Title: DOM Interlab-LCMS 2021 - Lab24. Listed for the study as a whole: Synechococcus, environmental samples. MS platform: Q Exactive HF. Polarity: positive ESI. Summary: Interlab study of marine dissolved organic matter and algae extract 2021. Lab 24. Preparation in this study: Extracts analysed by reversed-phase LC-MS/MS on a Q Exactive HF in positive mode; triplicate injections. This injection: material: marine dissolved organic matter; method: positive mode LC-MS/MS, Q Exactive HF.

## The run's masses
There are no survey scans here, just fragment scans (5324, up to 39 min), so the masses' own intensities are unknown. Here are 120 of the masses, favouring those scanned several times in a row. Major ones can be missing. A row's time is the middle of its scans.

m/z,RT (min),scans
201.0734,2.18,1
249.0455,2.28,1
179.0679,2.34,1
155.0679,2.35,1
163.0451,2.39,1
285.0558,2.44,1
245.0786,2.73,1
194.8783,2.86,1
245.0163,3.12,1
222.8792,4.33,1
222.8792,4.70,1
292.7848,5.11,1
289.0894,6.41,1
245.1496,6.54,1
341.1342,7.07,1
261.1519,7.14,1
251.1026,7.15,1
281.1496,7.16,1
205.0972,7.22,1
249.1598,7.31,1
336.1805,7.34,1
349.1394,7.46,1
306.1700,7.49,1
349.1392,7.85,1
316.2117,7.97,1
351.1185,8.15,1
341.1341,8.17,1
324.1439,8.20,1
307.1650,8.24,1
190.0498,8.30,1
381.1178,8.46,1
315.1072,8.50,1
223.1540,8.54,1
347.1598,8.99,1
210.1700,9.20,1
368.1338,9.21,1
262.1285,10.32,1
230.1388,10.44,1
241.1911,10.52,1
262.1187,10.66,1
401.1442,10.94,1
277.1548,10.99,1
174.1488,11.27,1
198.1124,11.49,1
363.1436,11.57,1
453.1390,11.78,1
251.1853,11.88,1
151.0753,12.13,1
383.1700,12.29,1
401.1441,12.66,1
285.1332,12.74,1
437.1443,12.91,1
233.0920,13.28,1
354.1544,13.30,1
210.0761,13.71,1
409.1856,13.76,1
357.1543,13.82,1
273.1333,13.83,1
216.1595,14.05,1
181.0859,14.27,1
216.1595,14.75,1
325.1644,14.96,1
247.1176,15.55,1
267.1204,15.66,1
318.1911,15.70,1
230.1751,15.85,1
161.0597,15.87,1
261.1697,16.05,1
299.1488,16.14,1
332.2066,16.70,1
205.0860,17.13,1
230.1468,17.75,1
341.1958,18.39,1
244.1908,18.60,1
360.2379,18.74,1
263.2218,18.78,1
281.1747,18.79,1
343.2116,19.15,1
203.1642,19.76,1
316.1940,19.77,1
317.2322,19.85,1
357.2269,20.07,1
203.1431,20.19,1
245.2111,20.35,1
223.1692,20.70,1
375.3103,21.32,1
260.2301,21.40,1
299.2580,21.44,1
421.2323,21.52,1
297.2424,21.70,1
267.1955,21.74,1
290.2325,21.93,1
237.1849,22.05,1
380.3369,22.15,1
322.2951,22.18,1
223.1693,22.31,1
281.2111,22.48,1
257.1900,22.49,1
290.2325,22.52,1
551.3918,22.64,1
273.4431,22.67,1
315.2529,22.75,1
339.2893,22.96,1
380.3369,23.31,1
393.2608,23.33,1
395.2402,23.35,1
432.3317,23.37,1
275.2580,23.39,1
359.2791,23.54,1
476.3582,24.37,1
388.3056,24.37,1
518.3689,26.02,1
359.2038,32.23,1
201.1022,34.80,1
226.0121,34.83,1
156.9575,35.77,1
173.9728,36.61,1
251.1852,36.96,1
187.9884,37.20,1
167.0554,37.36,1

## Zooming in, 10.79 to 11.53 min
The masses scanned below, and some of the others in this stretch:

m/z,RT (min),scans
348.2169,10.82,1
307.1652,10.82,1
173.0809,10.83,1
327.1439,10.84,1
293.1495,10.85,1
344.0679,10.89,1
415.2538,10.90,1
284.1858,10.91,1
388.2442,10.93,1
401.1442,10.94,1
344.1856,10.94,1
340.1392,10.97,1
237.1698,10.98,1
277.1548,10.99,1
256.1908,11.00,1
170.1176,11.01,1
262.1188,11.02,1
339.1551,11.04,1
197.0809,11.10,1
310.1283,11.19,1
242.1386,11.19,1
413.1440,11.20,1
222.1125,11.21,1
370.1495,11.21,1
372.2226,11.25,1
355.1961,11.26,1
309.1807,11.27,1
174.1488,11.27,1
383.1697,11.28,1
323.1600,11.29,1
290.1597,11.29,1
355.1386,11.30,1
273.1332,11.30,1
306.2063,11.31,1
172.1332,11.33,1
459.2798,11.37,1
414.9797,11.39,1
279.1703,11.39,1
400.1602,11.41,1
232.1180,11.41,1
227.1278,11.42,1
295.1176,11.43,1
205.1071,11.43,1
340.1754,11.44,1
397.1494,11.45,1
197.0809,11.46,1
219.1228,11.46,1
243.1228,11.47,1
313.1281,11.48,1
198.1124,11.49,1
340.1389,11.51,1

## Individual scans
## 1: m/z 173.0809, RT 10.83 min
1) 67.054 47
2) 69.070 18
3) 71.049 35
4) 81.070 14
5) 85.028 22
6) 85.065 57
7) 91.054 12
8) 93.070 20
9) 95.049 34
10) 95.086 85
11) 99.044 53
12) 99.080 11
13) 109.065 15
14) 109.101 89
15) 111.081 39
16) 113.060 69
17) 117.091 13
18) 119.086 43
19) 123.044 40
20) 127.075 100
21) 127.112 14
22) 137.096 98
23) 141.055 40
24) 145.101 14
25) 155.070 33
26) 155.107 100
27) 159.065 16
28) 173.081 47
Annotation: Likely formula C8H12O4 ([M+H]+, ion C8H13O4+).
Peak formulas, by exact mass:
- 67.054 = C5H7+
- 69.070 = C5H9+
- 71.049 = C4H7O+
- 81.070 = C6H9+ (C2H4O4 lost)
- 85.028 = C4H5O2+ (C4H8O2 lost)
- 85.065 = C5H9O+ (C3H4O3 lost)
- 91.054 = C7H7+
- 93.070 = C7H9+ (CH4O4 lost)
- 95.049 = C6H7O+ (C2H6O3 lost)
- 95.086 = C7H11+ (CH2O4 lost)
- 99.044 = C5H7O2+ (C3H6O2 lost)
- 99.080 = C6H11O+ (C2H2O3 lost)
- 109.065 = C7H9O+ (CH2O2 + H2O lost)
- 111.081 = C7H11O+ (CH2O3 lost)
- 113.060 = C6H9O2+ (C2H4O2 lost)
- 117.091 = C6H13O2+ (C2O2 lost)
- 123.044 = C7H7O2+
- 127.075 = C7H11O2+ (CH2O2 lost)
- 141.055 = C7H9O3+ (CH4O lost)
- 155.070 = C8H11O3+ (H2O lost)
- 159.065 = C7H11O4+ (CH2 lost)
- 173.081 = precursor

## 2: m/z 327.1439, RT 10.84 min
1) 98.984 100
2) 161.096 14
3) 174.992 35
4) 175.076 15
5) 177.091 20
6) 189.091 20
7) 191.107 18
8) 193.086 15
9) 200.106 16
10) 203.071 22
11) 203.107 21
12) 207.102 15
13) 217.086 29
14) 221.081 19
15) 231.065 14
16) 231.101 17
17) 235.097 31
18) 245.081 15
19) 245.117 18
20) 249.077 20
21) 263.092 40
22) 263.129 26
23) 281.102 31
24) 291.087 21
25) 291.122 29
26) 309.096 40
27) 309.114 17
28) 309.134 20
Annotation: Best ion formula, uncertain: C16H23O7+.
Peak formulas, by exact mass:
- 161.096 = C11H13O+
- 175.076 = C11H11O2+
- 177.091 = C11H13O2+
- 189.091 = C12H13O2+
- 191.107 = C12H15O2+
- 193.086 = C11H13O3+
- 203.107 = C13H15O2+
- 207.102 = C12H15O3+
- 217.086 = C13H13O3+
- 221.081 = C12H13O4+
- 231.065 = C13H11O4+
- 231.101 = C14H15O3+
- 235.097 = C13H15O4+ (C3H8O3 lost)
- 245.081 = C14H13O4+
- 245.117 = C15H17O3+
- 249.077 = C13H13O5+
- 263.092 = C14H15O5+
- 263.129 = C15H19O4+ (CH2O2 + H2O lost)
- 281.102 = C14H17O6+ (C2H6O lost)
- 291.122 = C16H19O5+ (2 H2O lost)
- 309.134 = C16H21O6+ (H2O lost)

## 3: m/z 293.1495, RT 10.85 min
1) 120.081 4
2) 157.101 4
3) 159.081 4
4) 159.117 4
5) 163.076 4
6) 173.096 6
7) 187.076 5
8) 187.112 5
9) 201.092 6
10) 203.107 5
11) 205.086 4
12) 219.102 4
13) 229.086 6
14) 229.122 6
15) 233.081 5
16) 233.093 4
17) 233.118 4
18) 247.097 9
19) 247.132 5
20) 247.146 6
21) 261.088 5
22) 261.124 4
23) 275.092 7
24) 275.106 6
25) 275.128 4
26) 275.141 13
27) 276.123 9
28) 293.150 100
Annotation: Best ion formula, uncertain: C15H21N2O4+.
Peak formulas, by exact mass:
- 120.081 = C8H10N+
- 157.101 = C12H13+
- 159.081 = C11H11O+
- 159.117 = C12H15+
- 163.076 = C10H11O2+
- 173.096 = C12H13O+
- 187.076 = C12H11O2+
- 187.112 = C13H15O+
- 201.092 = C13H13O2+ (C2H8N2O2 lost)
- 203.107 = C13H15O2+ (C2H6N2O2 lost)
- 205.086 = C12H13O3+ (C3H8N2O lost)
- 219.102 = C13H15O3+ (C2H6N2O lost)
- 229.086 = C14H13O3+
- 233.081 = C13H13O4+ (C2H8N2 lost)
- 233.093 = C12H13N2O3+ (C3H8O lost)
- 233.118 = C14H17O3+ (CH4N2O lost)
- 247.097 = C14H15O4+ (CH6N2 lost)
- 261.124 = C14H17N2O3+ (CH4O lost)
- 276.123 = C15H18NO4+ (NH3 lost)
- 293.150 = precursor

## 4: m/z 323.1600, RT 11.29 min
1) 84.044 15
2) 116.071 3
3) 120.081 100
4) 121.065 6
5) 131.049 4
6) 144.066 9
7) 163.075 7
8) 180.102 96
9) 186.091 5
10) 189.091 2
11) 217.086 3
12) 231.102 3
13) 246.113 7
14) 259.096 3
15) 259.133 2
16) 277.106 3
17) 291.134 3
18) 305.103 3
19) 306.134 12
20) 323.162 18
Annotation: Composition C16H23N2O5+; not identified further. Likely class: Carboxylic acids and derivatives.
Peak formulas, by exact mass:
- 84.044 = C4H6NO+
- 120.081 = C8H10N+
- 121.065 = C8H9O+
- 131.049 = C9H7O+
- 144.066 = C6H10NO3+
- 163.075 = C10H11O2+
- 180.102 = C10H14NO2+
- 186.091 = C12H12NO+
- 246.113 = C14H16NO3+ (C2H7NO2 lost)
- 306.134 = C16H20NO5+ (NH3 lost)
- 323.162 = precursor

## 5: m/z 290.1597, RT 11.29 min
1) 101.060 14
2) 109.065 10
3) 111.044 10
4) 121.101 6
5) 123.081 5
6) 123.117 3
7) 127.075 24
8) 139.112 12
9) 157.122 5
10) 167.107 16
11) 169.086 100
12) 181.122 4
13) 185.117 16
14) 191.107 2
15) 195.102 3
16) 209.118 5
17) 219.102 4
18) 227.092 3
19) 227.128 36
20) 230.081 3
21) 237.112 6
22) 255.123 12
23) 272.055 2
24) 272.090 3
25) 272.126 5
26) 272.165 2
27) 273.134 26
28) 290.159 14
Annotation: Composition C13H24NO6+; not identified further.
Peak formulas, by exact mass:
- 101.060 = C5H9O2+
- 109.065 = C7H9O+
- 111.044 = C6H7O2+
- 121.101 = C9H13+
- 123.081 = C8H11O+
- 127.075 = C7H11O2+
- 139.112 = C9H15O+
- 157.122 = C9H17O2+
- 167.107 = C10H15O2+
- 169.086 = C9H13O3+
- 185.117 = C10H17O3+
- 209.118 = C12H17O3+
- 227.128 = C12H19O4+ (CH5NO2 lost)
- 237.112 = C13H17O4+ (2 H2O + NH3 lost)
- 255.123 = C13H19O5+ (H2O + NH3 lost)
- 273.134 = C13H21O6+ (NH3 lost)
- 290.159 = precursor

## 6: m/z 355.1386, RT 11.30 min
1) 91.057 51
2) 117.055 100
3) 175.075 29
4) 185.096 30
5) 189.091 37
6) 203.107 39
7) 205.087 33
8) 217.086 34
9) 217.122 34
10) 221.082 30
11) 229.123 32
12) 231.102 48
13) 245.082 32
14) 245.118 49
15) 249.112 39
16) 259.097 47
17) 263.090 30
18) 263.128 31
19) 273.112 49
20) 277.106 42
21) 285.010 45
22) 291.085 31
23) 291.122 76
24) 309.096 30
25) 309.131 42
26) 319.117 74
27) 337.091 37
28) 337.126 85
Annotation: Likely formula C17H22O8 ([M+H]+, ion C17H23O8+).
Peak formulas, by exact mass:
- 117.055 = C5H9O3+
- 175.075 = C11H11O2+
- 185.096 = C13H13O+
- 189.091 = C12H13O2+
- 203.107 = C13H15O2+
- 205.087 = C12H13O3+
- 217.086 = C13H13O3+
- 217.122 = C14H17O2+
- 221.082 = C12H13O4+
- 229.123 = C15H17O2+
- 231.102 = C14H15O3+
- 245.082 = C14H13O4+
- 245.118 = C15H17O3+
- 249.112 = C14H17O4+
- 259.097 = C15H15O4+
- 263.128 = C15H19O4+ (C2H4O4 lost)
- 273.112 = C16H17O4+
- 277.106 = C15H17O5+ (C2H6O3 lost)
- 291.122 = C16H19O5+ (CH2O2 + H2O lost)
- 309.096 = C15H17O7+ (C2H6O lost)
- 319.117 = C17H19O6+ (2 H2O lost)

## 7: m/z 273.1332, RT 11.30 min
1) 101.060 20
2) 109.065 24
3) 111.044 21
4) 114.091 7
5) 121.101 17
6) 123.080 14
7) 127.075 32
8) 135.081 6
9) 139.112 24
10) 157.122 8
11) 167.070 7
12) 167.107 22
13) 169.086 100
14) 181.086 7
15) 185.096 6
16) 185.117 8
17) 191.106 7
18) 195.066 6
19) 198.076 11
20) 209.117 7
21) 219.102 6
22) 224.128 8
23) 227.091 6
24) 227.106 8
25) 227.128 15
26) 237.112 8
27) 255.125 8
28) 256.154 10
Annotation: Composition C13H21O6+; not identified further.
Peak formulas, by exact mass:
- 101.060 = C5H9O2+
- 109.065 = C7H9O+
- 111.044 = C6H7O2+
- 121.101 = C9H13+
- 123.080 = C8H11O+
- 127.075 = C7H11O2+
- 135.081 = C9H11O+
- 139.112 = C9H15O+
- 157.122 = C9H17O2+
- 167.070 = C9H11O3+
- 167.107 = C10H15O2+
- 169.086 = C9H13O3+
- 181.086 = C10H13O3+ (C3H8O3 lost)
- 185.117 = C10H17O3+ (C3H4O3 lost)
- 191.106 = C12H15O2+
- 195.066 = C10H11O4+
- 209.117 = C12H17O3+ (CH2O2 + H2O lost)
- 219.102 = C13H15O3+ (3 H2O lost)
- 227.091 = C11H15O5+ (C2H6O lost)
- 227.128 = C12H19O4+ (CH2O2 lost)
- 237.112 = C13H17O4+ (2 H2O lost)

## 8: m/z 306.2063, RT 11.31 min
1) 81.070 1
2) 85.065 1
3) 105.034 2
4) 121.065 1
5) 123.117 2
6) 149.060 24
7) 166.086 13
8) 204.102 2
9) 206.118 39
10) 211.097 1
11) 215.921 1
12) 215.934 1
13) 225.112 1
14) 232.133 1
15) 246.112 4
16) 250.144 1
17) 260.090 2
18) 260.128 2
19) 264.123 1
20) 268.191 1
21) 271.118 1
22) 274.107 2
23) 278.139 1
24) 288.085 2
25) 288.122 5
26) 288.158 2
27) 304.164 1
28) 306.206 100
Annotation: Likely formula C18H27NO3 ([M+H]+, ion C18H28NO3+).
Candidates for C18H27NO3 [M+H]+, with the chance of each:
- CC1(C)CC(O)CC(C)(C)N1CCOC(=O)c1ccccc1 (in silico): 13%
- not listed: 87%
Peak formulas, by exact mass:
- 105.034 = C7H5O+
- 123.117 = C9H15+
- 149.060 = C9H9O2+
- 166.086 = C9H12NO2+
- 204.102 = C12H14NO2+
- 206.118 = C12H16NO2+
- 306.206 = precursor

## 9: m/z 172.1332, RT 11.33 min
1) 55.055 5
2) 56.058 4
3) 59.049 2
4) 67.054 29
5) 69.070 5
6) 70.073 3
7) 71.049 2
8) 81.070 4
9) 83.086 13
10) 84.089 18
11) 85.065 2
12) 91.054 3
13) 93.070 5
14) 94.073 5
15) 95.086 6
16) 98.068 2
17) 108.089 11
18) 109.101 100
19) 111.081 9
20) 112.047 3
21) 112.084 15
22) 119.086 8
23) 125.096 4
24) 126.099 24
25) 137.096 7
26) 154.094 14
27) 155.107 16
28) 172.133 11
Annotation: Likely formula C9H14O2 ([M+NH4]+, ion C9H18NO2+).
Peak formulas, by exact mass:
- 55.055 = C4H7+
- 67.054 = C5H7+
- 69.070 = C5H9+
- 83.086 = C6H11+ (C3H7NO2 lost)
- 93.070 = C7H9+
- 95.086 = C7H11+ (C2H7NO2 lost)
- 109.101 = C8H13+ (CH5NO2 lost)
- 111.081 = C7H11O+ (C2H7NO lost)
- 119.086 = C9H11+ (2 H2O + NH3 lost)
- 125.096 = C8H13O+ (CH5NO lost)
- 137.096 = C9H13O+ (H2O + NH3 lost)
- 155.107 = C9H15O2+ (NH3 lost)
- 172.133 = precursor

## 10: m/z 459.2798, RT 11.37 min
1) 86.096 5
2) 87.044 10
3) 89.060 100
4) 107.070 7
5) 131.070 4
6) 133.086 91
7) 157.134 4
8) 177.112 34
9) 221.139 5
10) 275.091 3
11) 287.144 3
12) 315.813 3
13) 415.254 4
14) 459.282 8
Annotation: [M+H]+ of C20H42O11. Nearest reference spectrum decaethylene glycol, OCCOCCOCCOCCOCCOCCOCCOCCOCCOCCO; the fit is partial, so an isomer is as likely. Class: Organic oxygen compounds / Organooxygen compounds.
Peak formulas, by exact mass:
- 87.044 = C4H7O2+
- 89.060 = C4H9O2+
- 107.070 = C4H11O3+
- 131.070 = C6H11O3+
- 133.086 = C6H13O3+
- 177.112 = C8H17O4+
- 221.139 = C10H21O5+
- 415.254 = C18H39O10+ (C2H4O lost)
- 459.282 = precursor

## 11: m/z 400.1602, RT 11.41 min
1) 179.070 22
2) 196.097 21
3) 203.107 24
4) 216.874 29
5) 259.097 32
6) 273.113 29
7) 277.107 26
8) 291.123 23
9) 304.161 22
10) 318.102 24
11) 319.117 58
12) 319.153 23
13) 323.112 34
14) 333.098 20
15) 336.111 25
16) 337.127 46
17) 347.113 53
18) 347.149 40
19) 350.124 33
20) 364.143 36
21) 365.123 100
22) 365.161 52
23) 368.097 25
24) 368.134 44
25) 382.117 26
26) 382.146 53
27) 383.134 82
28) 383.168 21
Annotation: Composition C18H26NO9+; not identified further.
Peak formulas, by exact mass:
- 179.070 = C10H11O3+
- 196.097 = C10H14NO3+
- 203.107 = C13H15O2+
- 259.097 = C15H15O4+
- 273.113 = C16H17O4+
- 277.107 = C15H17O5+
- 291.123 = C16H19O5+
- 319.117 = C17H19O6+
- 323.112 = C16H19O7+ (C2H7NO2 lost)
- 333.098 = C17H17O7+
- 337.127 = C17H21O7+ (CH5NO2 lost)
- 347.113 = C18H19O7+ (2 H2O + NH3 lost)
- 350.124 = C17H20NO7+
- 365.123 = C18H21O8+ (H2O + NH3 lost)
- 368.134 = C17H22NO8+ (CH4O lost)
- 383.134 = C18H23O9+ (NH3 lost)

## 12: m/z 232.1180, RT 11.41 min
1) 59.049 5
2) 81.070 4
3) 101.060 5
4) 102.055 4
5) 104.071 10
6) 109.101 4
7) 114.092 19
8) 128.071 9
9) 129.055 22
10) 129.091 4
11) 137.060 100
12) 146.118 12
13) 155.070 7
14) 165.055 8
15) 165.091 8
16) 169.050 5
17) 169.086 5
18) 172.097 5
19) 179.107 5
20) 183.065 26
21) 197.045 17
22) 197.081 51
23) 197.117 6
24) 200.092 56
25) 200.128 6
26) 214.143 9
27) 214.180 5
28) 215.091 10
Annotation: Composition C10H18NO5+; not identified further.
Peak formulas, by exact mass:
- 59.049 = C3H7O+
- 81.070 = C6H9+
- 101.060 = C5H9O2+
- 129.055 = C6H9O3+
- 129.091 = C7H13O2+
- 137.060 = C8H9O2+
- 155.070 = C8H11O3+ (C2H7NO2 lost)
- 165.055 = C9H9O3+
- 169.050 = C8H9O4+
- 169.086 = C9H13O3+ (CH5NO2 lost)
- 172.097 = C8H14NO3+ (C2H4O2 lost)
- 183.065 = C9H11O4+
- 197.081 = C10H13O4+ (H2O + NH3 lost)
- 200.092 = C9H14NO4+ (CH4O lost)
- 215.091 = C10H15O5+ (NH3 lost)

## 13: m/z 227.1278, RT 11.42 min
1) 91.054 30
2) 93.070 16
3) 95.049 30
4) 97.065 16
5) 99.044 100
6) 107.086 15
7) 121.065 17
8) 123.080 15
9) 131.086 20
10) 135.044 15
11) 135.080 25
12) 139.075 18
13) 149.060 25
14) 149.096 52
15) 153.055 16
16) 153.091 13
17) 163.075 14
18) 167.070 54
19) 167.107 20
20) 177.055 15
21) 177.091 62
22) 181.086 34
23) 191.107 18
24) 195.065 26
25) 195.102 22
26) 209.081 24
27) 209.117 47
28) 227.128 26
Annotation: Likely formula C12H18O4 ([M+H]+, ion C12H19O4+).
Peak formulas, by exact mass:
- 91.054 = C7H7+
- 93.070 = C7H9+
- 95.049 = C6H7O+
- 97.065 = C6H9O+
- 99.044 = C5H7O2+
- 107.086 = C8H11+
- 121.065 = C8H9O+
- 123.080 = C8H11O+
- 131.086 = C10H11+
- 135.080 = C9H11O+ (C3H8O3 lost)
- 139.075 = C8H11O2+ (C4H8O2 lost)
- 149.060 = C9H9O2+
- 149.096 = C10H13O+ (C2H6O3 lost)
- 153.055 = C8H9O3+ (C4H10O lost)
- 153.091 = C9H13O2+ (C3H6O2 lost)
- 163.075 = C10H11O2+
- 167.070 = C9H11O3+ (C3H8O lost)
- 167.107 = C10H15O2+ (C2H4O2 lost)
- 177.091 = C11H13O2+
- 181.086 = C10H13O3+ (C2H6O lost)
- 191.107 = C12H15O2+ (2 H2O lost)
- 195.102 = C11H15O3+ (CH4O lost)
- 209.117 = C12H17O3+ (H2O lost)
- 227.128 = precursor

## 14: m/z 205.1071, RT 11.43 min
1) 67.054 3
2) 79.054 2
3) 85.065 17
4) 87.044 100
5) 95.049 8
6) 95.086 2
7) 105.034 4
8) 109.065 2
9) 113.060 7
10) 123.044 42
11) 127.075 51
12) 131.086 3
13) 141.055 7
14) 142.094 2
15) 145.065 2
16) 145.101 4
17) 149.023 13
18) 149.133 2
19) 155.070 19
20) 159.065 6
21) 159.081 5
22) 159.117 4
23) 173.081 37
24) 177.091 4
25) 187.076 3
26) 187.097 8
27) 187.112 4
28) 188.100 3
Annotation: Likely formula C9H16O5 ([M+H]+, ion C9H17O5+).
Peak formulas, by exact mass:
- 85.065 = C5H9O+
- 87.044 = C4H7O2+
- 95.049 = C6H7O+
- 105.034 = C7H5O+
- 113.060 = C6H9O2+ (C3H8O3 lost)
- 123.044 = C7H7O2+
- 127.075 = C7H11O2+ (C2H6O3 lost)
- 141.055 = C7H9O3+
- 155.070 = C8H11O3+
- 159.065 = C7H11O4+ (C2H6O lost)
- 173.081 = C8H13O4+ (CH4O lost)
- 187.097 = C9H15O4+ (H2O lost)

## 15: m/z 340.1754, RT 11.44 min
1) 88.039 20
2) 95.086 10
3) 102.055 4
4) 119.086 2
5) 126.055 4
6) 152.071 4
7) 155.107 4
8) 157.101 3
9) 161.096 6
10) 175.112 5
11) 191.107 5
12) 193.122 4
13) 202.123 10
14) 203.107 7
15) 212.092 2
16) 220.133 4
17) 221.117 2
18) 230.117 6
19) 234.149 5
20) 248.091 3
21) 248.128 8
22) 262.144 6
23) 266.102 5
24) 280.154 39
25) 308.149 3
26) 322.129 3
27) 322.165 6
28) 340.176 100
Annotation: Likely formula C17H25NO6 ([M+H]+, ion C17H26NO6+). Likely class: Carboxylic acids and derivatives.
Peak formulas, by exact mass:
- 88.039 = C3H6NO2+
- 95.086 = C7H11+
- 102.055 = C4H8NO2+
- 119.086 = C9H11+
- 126.055 = C6H8NO2+
- 152.071 = C8H10NO2+
- 155.107 = C9H15O2+
- 157.101 = C12H13+
- 161.096 = C11H13O+
- 175.112 = C12H15O+
- 191.107 = C12H15O2+
- 193.122 = C12H17O2+
- 202.123 = C13H16NO+
- 203.107 = C13H15O2+
- 212.092 = C10H14NO4+
- 220.133 = C13H18NO2+
- 221.117 = C13H17O3+
- 230.117 = C14H16NO2+
- 234.149 = C14H20NO2+
- 248.128 = C14H18NO3+ (C3H8O3 lost)
- 262.144 = C15H20NO3+ (C2H6O3 lost)
- 266.102 = C13H16NO5+ (C4H10O lost)
- 280.154 = C15H22NO4+ (C2H4O2 lost)
- 308.149 = C16H22NO5+ (CH4O lost)
- 322.165 = C17H24NO5+ (H2O lost)
- 340.176 = precursor

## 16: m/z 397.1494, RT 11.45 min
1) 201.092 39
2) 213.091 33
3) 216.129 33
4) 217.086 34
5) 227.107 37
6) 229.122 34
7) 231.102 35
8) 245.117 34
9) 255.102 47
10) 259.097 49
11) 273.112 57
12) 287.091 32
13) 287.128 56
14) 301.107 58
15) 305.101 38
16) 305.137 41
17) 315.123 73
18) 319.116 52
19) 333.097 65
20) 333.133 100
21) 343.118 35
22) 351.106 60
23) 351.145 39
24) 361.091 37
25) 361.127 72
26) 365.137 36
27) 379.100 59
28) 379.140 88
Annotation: Likely formula C19H24O9 ([M+H]+, ion C19H25O9+).
Peak formulas, by exact mass:
- 201.092 = C13H13O2+
- 213.091 = C14H13O2+
- 217.086 = C13H13O3+
- 227.107 = C15H15O2+
- 229.122 = C15H17O2+
- 231.102 = C14H15O3+
- 245.117 = C15H17O3+
- 255.102 = C16H15O3+
- 259.097 = C15H15O4+
- 273.112 = C16H17O4+
- 287.091 = C16H15O5+
- 287.128 = C17H19O4+
- 301.107 = C17H17O5+
- 315.123 = C18H19O5+
- 333.097 = C17H17O7+
- 333.133 = C18H21O6+ (CH2O2 + H2O lost)
- 343.118 = C19H19O6+ (3 H2O lost)
- 351.145 = C18H23O7+ (CH2O2 lost)
- 379.140 = C19H23O8+ (H2O lost)

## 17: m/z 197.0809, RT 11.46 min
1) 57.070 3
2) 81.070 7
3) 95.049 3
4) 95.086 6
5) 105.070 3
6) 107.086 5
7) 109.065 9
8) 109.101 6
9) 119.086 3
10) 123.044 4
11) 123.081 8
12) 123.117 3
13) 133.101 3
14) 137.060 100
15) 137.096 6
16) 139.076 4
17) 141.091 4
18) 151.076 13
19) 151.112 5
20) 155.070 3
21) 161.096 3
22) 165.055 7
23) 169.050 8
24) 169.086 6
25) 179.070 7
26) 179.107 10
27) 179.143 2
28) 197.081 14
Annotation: Composition C10H13O4+; not identified further.
Peak formulas, by exact mass:
- 81.070 = C6H9+
- 95.086 = C7H11+
- 107.086 = C8H11+ (C2H2O4 lost)
- 109.065 = C7H9O+ (C3H4O3 lost)
- 109.101 = C8H13+ (C2O4 lost)
- 123.081 = C8H11O+ (C2H2O3 lost)
- 137.060 = C8H9O2+ (C2H4O2 lost)
- 141.091 = C8H13O2+ (C2O2 lost)
- 151.076 = C9H11O2+ (CH2O2 lost)
- 165.055 = C9H9O3+ (CH4O lost)
- 169.050 = C8H9O4+ (C2H4 lost)
- 169.086 = C9H13O3+ (CO lost)
- 179.070 = C10H11O3+ (H2O lost)
- 197.081 = precursor

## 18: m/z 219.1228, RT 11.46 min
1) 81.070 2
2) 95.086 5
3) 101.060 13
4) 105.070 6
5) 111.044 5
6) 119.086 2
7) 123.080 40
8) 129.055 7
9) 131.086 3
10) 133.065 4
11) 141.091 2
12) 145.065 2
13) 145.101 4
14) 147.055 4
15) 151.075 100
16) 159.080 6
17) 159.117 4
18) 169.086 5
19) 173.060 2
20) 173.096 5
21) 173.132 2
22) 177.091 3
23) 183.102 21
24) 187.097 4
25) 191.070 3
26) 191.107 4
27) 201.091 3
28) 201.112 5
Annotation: Likely formula C10H18O5 ([M+H]+, ion C10H19O5+).
Peak formulas, by exact mass:
- 95.086 = C7H11+
- 101.060 = C5H9O2+
- 105.070 = C8H9+
- 111.044 = C6H7O2+
- 123.080 = C8H11O+
- 129.055 = C6H9O3+ (C4H10O2 lost)
- 151.075 = C9H11O2+
- 169.086 = C9H13O3+
- 183.102 = C10H15O3+ (2 H2O lost)
- 201.112 = C10H17O4+ (H2O lost)

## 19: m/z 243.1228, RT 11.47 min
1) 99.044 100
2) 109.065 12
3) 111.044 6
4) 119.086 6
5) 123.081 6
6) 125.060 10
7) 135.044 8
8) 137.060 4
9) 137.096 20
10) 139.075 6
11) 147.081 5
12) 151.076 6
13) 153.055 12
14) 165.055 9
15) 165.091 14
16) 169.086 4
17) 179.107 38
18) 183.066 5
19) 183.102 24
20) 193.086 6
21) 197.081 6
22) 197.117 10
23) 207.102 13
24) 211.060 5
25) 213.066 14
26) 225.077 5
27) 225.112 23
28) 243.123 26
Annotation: Likely formula C12H18O5 ([M+H]+, ion C12H19O5+).
Peak formulas, by exact mass:
- 99.044 = C5H7O2+
- 109.065 = C7H9O+
- 111.044 = C6H7O2+
- 119.086 = C9H11+
- 123.081 = C8H11O+
- 125.060 = C7H9O2+
- 137.060 = C8H9O2+
- 137.096 = C9H13O+
- 139.075 = C8H11O2+
- 147.081 = C10H11O+
- 151.076 = C9H11O2+ (C3H8O3 lost)
- 153.055 = C8H9O3+ (C4H10O2 lost)
- 165.055 = C9H9O3+
- 165.091 = C10H13O2+ (C2H6O3 lost)
- 169.086 = C9H13O3+ (C3H6O2 lost)
- 179.107 = C11H15O2+ (CH2O2 + H2O lost)
- 183.066 = C9H11O4+ (C3H8O lost)
- 183.102 = C10H15O3+ (C2H4O2 lost)
- 193.086 = C11H13O3+
- 197.081 = C10H13O4+ (C2H6O lost)
- 197.117 = C11H17O3+ (CH2O2 lost)
- 207.102 = C12H15O3+ (2 H2O lost)
- 225.112 = C12H17O4+ (H2O lost)
- 243.123 = precursor

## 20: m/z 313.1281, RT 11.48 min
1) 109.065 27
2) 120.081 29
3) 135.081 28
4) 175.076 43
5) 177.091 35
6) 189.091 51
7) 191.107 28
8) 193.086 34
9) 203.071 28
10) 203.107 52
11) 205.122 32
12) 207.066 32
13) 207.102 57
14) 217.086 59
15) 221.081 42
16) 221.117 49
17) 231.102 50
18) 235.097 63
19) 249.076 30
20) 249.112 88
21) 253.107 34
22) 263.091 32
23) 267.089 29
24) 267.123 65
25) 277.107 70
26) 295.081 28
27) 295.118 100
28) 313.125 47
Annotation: Best formula C15H20O7 as [M+H]+; not identified further.
Peak formulas, by exact mass:
- 109.065 = C7H9O+
- 135.081 = C9H11O+
- 175.076 = C11H11O2+
- 177.091 = C11H13O2+
- 189.091 = C12H13O2+
- 191.107 = C12H15O2+
- 193.086 = C11H13O3+
- 203.071 = C12H11O3+
- 203.107 = C13H15O2+
- 205.122 = C13H17O2+
- 207.066 = C11H11O4+
- 207.102 = C12H15O3+
- 217.086 = C13H13O3+
- 221.081 = C12H13O4+ (C3H8O3 lost)
- 221.117 = C13H17O3+ (C2H4O4 lost)
- 231.102 = C14H15O3+
- 235.097 = C13H15O4+ (C2H6O3 lost)
- 249.076 = C13H13O5+
- 249.112 = C14H17O4+ (CH2O2 + H2O lost)
- 253.107 = C13H17O5+ (C2H4O2 lost)
- 263.091 = C14H15O5+
- 267.123 = C14H19O5+ (CH2O2 lost)
- 277.107 = C15H17O5+ (2 H2O lost)
- 295.118 = C15H19O6+ (H2O lost)
- 313.125 = precursor

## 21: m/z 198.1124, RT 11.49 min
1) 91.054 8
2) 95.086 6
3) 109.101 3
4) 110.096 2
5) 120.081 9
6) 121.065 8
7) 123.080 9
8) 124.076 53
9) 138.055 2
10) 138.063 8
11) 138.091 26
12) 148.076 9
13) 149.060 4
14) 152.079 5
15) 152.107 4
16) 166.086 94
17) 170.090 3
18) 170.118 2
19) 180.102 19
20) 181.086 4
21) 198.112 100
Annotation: Composition C10H16NO3+; not identified further.
Peak formulas, by exact mass:
- 91.054 = C7H7+
- 95.086 = C7H11+
- 120.081 = C8H10N+ (C2H6O3 lost)
- 121.065 = C8H9O+ (C2H7NO2 lost)
- 123.080 = C8H11O+ (C2H5NO2 lost)
- 124.076 = C7H10NO+ (C3H6O2 lost)
- 138.091 = C8H12NO+ (C2H4O2 lost)
- 148.076 = C9H10NO+
- 149.060 = C9H9O2+
- 152.107 = C9H14NO+ (CH2O2 lost)
- 166.086 = C9H12NO2+ (CH4O lost)
- 180.102 = C10H14NO2+ (H2O lost)
- 181.086 = C10H13O3+ (NH3 lost)
- 198.112 = precursor

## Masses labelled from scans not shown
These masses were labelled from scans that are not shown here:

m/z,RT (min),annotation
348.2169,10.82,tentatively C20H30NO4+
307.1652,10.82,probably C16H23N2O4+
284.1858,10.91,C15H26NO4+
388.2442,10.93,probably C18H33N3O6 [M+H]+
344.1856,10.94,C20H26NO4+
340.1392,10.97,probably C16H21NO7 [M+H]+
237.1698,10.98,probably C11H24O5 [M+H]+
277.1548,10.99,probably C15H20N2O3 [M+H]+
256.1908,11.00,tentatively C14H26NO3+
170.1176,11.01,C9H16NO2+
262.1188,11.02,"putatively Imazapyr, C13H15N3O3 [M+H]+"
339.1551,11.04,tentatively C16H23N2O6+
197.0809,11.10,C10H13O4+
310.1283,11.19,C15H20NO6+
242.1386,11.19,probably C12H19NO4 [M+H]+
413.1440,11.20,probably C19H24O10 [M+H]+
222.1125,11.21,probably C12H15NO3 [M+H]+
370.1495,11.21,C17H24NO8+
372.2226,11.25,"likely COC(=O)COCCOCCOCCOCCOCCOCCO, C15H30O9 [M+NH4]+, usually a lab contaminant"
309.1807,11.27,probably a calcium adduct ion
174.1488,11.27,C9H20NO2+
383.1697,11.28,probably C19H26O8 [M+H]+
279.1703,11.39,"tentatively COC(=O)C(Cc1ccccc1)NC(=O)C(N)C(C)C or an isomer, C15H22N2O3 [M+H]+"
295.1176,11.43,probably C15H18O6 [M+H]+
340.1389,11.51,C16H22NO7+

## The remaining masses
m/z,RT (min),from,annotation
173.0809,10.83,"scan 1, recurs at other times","probably C8H12O4 [M+H]+ (perhaps background, or a peak's tail)"
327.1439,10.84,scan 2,tentatively C16H23O7+
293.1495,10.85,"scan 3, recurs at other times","tentatively C15H21N2O4+ (perhaps background, or a peak's tail)"
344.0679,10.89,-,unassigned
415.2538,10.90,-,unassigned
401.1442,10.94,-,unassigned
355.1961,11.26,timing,"probably [M+H]+ of the molecule that gives 372.2226 (likely COC(=O)COCCOCCOCCOCCOCCOCCO), usually a lab contaminant"
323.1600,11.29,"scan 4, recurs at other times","C16H23N2O5+ (perhaps background, or a peak's tail)"
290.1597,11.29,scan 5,C13H24NO6+
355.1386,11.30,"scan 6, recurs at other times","probably C17H22O8 [M+H]+ (perhaps background, or a peak's tail)"
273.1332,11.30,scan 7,C13H21O6+
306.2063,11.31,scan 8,probably C18H27NO3 [M+H]+
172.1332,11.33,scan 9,probably C9H14O2 [M+NH4]+
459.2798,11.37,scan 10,"tentatively decaethylene glycol or an isomer, C20H42O11 [M+H]+, usually a lab contaminant"
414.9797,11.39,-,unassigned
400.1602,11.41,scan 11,C18H26NO9+
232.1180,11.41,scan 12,C10H18NO5+
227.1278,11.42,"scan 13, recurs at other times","probably C12H18O4 [M+H]+ (perhaps background, or a peak's tail)"
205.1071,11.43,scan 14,probably C9H16O5 [M+H]+
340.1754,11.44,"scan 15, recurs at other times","probably C17H25NO6 [M+H]+ (perhaps background, or a peak's tail)"
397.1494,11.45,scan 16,probably C19H24O9 [M+H]+
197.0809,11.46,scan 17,C10H13O4+
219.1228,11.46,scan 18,probably C10H18O5 [M+H]+
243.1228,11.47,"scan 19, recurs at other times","probably C12H18O5 [M+H]+ (perhaps background, or a peak's tail)"
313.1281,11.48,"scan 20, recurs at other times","probably C15H20O7 [M+H]+ (perhaps background, or a peak's tail)"
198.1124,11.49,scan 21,C10H16NO3+

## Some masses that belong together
- At 11.25 min, 2 masses probably come from one molecule, likely COC(=O)COCCOCCOCCOCCOCCOCCO (C15H30O9), usually a lab contaminant: 372.2226 [M+NH4]+ and 355.1961 [M+H]+.